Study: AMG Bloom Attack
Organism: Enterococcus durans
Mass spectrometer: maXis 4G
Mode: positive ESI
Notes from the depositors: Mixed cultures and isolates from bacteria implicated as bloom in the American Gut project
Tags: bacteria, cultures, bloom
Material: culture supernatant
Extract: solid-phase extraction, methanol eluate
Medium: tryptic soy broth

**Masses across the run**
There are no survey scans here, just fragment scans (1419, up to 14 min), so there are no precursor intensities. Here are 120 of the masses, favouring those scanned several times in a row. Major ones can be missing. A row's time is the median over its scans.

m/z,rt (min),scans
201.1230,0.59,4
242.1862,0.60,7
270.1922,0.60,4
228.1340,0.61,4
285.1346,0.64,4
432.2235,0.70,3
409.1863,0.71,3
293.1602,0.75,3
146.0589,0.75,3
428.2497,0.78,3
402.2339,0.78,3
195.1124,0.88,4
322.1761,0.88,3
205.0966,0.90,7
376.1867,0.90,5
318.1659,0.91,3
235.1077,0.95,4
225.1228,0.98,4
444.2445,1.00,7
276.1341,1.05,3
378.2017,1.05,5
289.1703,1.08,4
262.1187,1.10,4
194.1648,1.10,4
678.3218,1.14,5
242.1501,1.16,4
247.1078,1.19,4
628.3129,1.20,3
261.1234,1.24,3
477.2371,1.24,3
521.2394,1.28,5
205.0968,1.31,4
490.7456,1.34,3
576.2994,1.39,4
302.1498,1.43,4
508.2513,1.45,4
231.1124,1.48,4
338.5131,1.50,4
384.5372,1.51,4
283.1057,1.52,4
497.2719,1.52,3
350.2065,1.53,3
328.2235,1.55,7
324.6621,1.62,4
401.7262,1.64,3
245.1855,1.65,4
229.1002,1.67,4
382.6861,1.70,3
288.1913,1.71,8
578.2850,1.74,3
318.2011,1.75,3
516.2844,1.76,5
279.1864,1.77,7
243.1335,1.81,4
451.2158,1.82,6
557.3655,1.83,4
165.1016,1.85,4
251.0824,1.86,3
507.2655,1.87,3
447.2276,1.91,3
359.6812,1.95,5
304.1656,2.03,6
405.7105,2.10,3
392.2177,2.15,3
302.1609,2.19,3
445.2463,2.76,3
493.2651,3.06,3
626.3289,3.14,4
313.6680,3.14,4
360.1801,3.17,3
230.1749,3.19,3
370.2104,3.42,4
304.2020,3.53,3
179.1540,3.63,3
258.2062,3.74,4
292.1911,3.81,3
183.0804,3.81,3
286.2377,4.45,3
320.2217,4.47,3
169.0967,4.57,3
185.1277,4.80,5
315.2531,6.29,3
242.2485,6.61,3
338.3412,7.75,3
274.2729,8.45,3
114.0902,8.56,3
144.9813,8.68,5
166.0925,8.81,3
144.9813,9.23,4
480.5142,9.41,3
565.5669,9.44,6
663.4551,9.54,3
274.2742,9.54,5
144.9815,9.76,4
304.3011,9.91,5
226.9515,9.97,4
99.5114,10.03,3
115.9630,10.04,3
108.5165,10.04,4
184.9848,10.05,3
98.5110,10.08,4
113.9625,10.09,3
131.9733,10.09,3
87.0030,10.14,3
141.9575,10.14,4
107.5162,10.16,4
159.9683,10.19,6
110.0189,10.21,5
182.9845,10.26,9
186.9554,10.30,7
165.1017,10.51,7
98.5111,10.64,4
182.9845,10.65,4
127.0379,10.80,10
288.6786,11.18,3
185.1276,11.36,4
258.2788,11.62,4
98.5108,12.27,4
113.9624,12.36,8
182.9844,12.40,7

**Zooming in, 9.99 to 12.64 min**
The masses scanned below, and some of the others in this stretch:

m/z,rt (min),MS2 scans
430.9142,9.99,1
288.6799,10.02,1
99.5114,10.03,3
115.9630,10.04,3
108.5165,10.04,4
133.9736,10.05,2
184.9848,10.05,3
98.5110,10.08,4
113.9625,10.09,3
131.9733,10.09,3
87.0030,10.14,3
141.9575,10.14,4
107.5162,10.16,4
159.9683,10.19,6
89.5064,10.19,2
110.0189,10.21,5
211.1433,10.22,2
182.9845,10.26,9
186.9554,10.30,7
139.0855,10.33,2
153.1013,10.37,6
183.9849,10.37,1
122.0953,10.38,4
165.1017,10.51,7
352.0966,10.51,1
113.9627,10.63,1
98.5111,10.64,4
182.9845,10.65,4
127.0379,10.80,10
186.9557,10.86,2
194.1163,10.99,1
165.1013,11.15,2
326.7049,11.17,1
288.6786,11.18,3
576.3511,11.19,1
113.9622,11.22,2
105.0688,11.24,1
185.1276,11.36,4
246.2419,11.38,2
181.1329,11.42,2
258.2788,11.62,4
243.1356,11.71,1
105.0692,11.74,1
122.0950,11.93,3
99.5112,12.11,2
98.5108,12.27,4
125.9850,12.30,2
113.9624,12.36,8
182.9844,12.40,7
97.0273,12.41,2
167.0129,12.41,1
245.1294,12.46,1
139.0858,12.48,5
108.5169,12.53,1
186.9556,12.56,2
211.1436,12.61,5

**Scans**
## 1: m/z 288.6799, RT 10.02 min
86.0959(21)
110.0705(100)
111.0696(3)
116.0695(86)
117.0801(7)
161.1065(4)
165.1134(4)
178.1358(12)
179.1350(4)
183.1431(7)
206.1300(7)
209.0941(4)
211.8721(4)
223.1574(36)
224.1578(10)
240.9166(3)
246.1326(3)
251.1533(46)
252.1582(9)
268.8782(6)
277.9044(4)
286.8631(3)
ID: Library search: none. Formula: undetermined. Fragments with one fitting formula: 86.0959 C5H12N+.

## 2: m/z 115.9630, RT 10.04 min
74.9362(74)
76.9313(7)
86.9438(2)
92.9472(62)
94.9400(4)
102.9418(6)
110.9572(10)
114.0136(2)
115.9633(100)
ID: Reads as inorganic or metal-containing ion.

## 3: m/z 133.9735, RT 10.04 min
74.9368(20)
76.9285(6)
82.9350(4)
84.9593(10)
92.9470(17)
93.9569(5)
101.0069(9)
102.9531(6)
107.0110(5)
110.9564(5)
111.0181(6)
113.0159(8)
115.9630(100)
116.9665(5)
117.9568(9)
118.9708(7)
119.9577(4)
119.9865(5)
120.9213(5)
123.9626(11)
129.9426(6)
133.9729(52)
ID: Reads as inorganic or metal-containing ion.

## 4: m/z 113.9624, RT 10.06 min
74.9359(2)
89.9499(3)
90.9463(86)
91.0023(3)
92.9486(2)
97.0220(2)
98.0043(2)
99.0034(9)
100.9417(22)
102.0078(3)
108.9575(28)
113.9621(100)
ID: Reads as inorganic or metal-containing ion. A better scan would help confirm this.

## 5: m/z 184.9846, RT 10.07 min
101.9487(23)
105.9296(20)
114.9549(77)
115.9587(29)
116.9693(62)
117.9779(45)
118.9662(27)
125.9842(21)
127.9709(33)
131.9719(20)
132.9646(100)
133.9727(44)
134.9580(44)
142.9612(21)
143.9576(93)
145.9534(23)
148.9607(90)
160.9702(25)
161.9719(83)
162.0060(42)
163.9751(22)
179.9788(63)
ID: Reads as inorganic or metal-containing ion. A better scan would help confirm this.

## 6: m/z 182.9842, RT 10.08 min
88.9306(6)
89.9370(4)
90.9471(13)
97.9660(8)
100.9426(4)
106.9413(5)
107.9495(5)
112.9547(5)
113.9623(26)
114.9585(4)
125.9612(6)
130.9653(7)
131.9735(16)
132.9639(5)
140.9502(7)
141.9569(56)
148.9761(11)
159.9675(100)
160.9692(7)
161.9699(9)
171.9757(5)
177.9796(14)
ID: Reads as inorganic or metal-containing ion.

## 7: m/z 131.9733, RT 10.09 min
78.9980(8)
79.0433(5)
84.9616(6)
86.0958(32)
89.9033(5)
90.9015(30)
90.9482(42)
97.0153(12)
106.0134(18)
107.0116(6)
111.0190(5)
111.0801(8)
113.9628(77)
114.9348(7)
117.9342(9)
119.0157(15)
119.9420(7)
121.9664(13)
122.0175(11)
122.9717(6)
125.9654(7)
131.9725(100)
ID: Reads as inorganic or metal-containing ion. A better scan would help confirm this.

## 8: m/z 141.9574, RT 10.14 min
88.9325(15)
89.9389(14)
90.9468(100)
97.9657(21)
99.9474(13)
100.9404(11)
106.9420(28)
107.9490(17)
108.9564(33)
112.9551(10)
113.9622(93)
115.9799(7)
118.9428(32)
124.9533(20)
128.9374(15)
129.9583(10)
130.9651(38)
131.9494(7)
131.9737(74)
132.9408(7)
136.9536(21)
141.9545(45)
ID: Reads as inorganic or metal-containing ion.

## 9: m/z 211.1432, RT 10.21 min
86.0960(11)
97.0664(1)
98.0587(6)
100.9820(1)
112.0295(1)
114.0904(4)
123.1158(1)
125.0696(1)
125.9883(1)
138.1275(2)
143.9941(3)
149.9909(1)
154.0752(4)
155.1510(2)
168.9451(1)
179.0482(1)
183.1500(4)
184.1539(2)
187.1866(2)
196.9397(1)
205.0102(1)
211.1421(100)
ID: Assigned product ions: 114.0904 C6H12NO+, 98.0587 C5H8NO+, 86.0960 C5H12N+. [M+H]+ of C11H18N2O2; a weak lead is Cyclo(proline-leucine), CC(C)CC1NC(=O)C2CCCN2C1=O or something close to it. Class: Carboxylic acids and derivatives.

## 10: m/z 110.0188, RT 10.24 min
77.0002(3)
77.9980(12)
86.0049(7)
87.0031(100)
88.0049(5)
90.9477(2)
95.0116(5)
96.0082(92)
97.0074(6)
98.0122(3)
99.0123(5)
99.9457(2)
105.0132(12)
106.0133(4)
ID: Reads as inorganic or metal-containing ion.

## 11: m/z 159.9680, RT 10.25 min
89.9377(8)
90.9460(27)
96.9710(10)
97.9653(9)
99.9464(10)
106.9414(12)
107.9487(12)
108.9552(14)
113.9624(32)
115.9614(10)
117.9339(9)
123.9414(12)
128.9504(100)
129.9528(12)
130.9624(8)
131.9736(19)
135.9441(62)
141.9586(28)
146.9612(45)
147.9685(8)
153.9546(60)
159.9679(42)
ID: Reads as inorganic or metal-containing ion.

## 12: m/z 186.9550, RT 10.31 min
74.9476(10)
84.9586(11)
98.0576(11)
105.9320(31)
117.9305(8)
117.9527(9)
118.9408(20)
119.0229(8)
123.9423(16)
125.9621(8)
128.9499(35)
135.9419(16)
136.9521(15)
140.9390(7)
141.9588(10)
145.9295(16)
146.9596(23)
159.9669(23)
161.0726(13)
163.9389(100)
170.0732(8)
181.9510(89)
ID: Reads as inorganic or metal-containing ion.

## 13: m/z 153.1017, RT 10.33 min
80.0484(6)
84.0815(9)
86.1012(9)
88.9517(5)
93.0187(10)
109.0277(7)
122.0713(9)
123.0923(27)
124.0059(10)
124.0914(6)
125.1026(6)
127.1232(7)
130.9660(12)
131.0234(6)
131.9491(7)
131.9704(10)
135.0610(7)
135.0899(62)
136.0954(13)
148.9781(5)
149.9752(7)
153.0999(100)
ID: Tentative composition C8H13N2O+.

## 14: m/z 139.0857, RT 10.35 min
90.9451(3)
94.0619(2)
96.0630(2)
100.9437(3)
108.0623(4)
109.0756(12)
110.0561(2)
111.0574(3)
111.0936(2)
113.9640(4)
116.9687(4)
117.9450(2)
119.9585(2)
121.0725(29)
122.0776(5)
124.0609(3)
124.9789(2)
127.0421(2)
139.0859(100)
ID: Composition C7H11N2O+; not identified further. A better scan would help confirm this.

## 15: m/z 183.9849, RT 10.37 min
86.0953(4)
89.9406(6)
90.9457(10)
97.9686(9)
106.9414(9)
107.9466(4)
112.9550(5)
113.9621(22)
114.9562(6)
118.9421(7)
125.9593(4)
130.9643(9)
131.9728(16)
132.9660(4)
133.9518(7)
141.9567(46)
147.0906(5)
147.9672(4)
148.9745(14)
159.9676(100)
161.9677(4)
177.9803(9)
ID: Reads as inorganic or metal-containing ion.

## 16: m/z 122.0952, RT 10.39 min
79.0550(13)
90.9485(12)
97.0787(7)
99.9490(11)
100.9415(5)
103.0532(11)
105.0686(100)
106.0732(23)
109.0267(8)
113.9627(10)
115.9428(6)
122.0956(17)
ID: Composition C8H12N+; not identified further. A better scan would help confirm this.

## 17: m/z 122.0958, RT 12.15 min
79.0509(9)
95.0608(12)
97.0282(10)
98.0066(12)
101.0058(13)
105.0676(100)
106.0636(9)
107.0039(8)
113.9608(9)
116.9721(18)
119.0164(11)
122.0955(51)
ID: Composition C8H12N+; not identified further.

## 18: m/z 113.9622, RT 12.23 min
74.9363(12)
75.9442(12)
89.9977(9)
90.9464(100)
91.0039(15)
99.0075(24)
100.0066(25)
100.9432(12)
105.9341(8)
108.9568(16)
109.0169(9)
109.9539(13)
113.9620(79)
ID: Reads as inorganic or metal-containing ion.

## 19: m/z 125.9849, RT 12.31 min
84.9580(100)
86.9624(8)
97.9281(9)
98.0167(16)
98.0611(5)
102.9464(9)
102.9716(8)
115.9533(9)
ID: Likely calcium adduct ion: CaC3H4NO2+. A better scan would help confirm this.

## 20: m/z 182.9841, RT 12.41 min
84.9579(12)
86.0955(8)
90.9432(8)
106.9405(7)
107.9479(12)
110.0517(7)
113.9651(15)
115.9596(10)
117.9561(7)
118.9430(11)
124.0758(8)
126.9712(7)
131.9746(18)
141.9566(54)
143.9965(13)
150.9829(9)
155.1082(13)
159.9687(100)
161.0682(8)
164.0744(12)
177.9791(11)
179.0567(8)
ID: Reads as inorganic or metal-containing ion. A better scan would help confirm this.

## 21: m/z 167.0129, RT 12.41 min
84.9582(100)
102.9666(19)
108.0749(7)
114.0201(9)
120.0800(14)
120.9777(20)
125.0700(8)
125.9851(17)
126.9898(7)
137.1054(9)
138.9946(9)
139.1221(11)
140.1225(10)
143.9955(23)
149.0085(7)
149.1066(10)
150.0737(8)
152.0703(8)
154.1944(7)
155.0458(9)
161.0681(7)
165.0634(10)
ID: Reads as inorganic or metal-containing ion.

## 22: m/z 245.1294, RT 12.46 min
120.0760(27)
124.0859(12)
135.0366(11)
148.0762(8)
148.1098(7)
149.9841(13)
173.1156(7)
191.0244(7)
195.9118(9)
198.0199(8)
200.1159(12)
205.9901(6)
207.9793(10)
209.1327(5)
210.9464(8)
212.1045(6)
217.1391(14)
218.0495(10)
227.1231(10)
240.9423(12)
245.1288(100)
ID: Tentative composition C14H17N2O2+. A better scan would help confirm this. Much of the strong signal is not assigned to this ion.

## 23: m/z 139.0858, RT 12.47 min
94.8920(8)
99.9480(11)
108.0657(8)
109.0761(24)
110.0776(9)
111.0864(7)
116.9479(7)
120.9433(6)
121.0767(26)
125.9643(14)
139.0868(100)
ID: Tentative composition C7H11N2O+.

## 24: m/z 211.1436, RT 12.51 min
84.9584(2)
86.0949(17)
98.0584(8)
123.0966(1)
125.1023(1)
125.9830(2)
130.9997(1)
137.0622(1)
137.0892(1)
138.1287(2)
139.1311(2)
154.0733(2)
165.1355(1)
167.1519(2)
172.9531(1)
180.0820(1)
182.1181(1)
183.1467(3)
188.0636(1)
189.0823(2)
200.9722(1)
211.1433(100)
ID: Tentative composition C11H19N2O2+.

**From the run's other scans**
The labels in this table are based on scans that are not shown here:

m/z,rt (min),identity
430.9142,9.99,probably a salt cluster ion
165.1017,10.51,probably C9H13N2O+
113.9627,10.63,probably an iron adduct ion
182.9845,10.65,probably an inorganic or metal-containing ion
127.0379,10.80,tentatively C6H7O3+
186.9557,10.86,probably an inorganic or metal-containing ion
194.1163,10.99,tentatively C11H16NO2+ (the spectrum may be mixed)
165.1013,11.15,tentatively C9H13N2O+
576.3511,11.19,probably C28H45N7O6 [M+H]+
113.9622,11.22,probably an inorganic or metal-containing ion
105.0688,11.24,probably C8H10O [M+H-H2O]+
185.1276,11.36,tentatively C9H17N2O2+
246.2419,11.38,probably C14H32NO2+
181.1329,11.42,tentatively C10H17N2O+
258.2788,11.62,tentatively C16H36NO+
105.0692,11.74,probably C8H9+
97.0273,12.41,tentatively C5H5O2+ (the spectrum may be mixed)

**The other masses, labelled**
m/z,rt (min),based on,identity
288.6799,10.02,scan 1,unlabelled
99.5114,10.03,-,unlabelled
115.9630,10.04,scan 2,probably an inorganic or metal-containing ion
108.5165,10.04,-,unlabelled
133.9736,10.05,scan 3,probably an inorganic or metal-containing ion
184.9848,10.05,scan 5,probably an inorganic or metal-containing ion
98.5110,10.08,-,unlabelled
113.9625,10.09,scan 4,probably an inorganic or metal-containing ion
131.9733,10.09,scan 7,probably an inorganic or metal-containing ion
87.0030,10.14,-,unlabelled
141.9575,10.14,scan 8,probably an inorganic or metal-containing ion
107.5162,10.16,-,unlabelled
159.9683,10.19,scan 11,probably an inorganic or metal-containing ion
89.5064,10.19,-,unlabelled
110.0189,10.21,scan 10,probably an inorganic or metal-containing ion
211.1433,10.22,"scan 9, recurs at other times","tentatively Cyclo(proline-leucine) or an isomer, C11H18N2O2 [M+H]+ (perhaps background, or a peak's tail)"
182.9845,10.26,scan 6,probably an inorganic or metal-containing ion
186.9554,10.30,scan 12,probably an inorganic or metal-containing ion
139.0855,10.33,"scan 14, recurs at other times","probably C7H11N2O+ (perhaps background, or a peak's tail)"
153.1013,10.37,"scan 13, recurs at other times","tentatively C8H13N2O+ (perhaps background, or a peak's tail)"
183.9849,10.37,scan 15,probably an inorganic or metal-containing ion
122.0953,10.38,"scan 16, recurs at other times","probably C8H12N+ (perhaps background, or a peak's tail)"
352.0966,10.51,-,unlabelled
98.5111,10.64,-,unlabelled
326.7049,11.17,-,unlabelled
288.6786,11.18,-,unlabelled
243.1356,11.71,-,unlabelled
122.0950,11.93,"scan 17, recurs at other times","probably C8H12N+ (perhaps background, or a peak's tail)"
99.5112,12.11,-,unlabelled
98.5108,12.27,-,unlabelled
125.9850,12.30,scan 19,probably a calcium adduct ion
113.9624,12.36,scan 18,probably an inorganic or metal-containing ion
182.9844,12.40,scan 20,probably an inorganic or metal-containing ion
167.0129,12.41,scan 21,probably an inorganic or metal-containing ion
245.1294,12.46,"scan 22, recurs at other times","tentatively C14H17N2O2+ (the spectrum may be mixed) (perhaps background, or a peak's tail)"
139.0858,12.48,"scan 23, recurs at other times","tentatively C7H11N2O+ (perhaps background, or a peak's tail)"
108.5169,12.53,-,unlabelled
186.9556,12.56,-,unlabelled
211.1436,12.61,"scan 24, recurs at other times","tentatively C11H19N2O2+ (perhaps background, or a peak's tail)"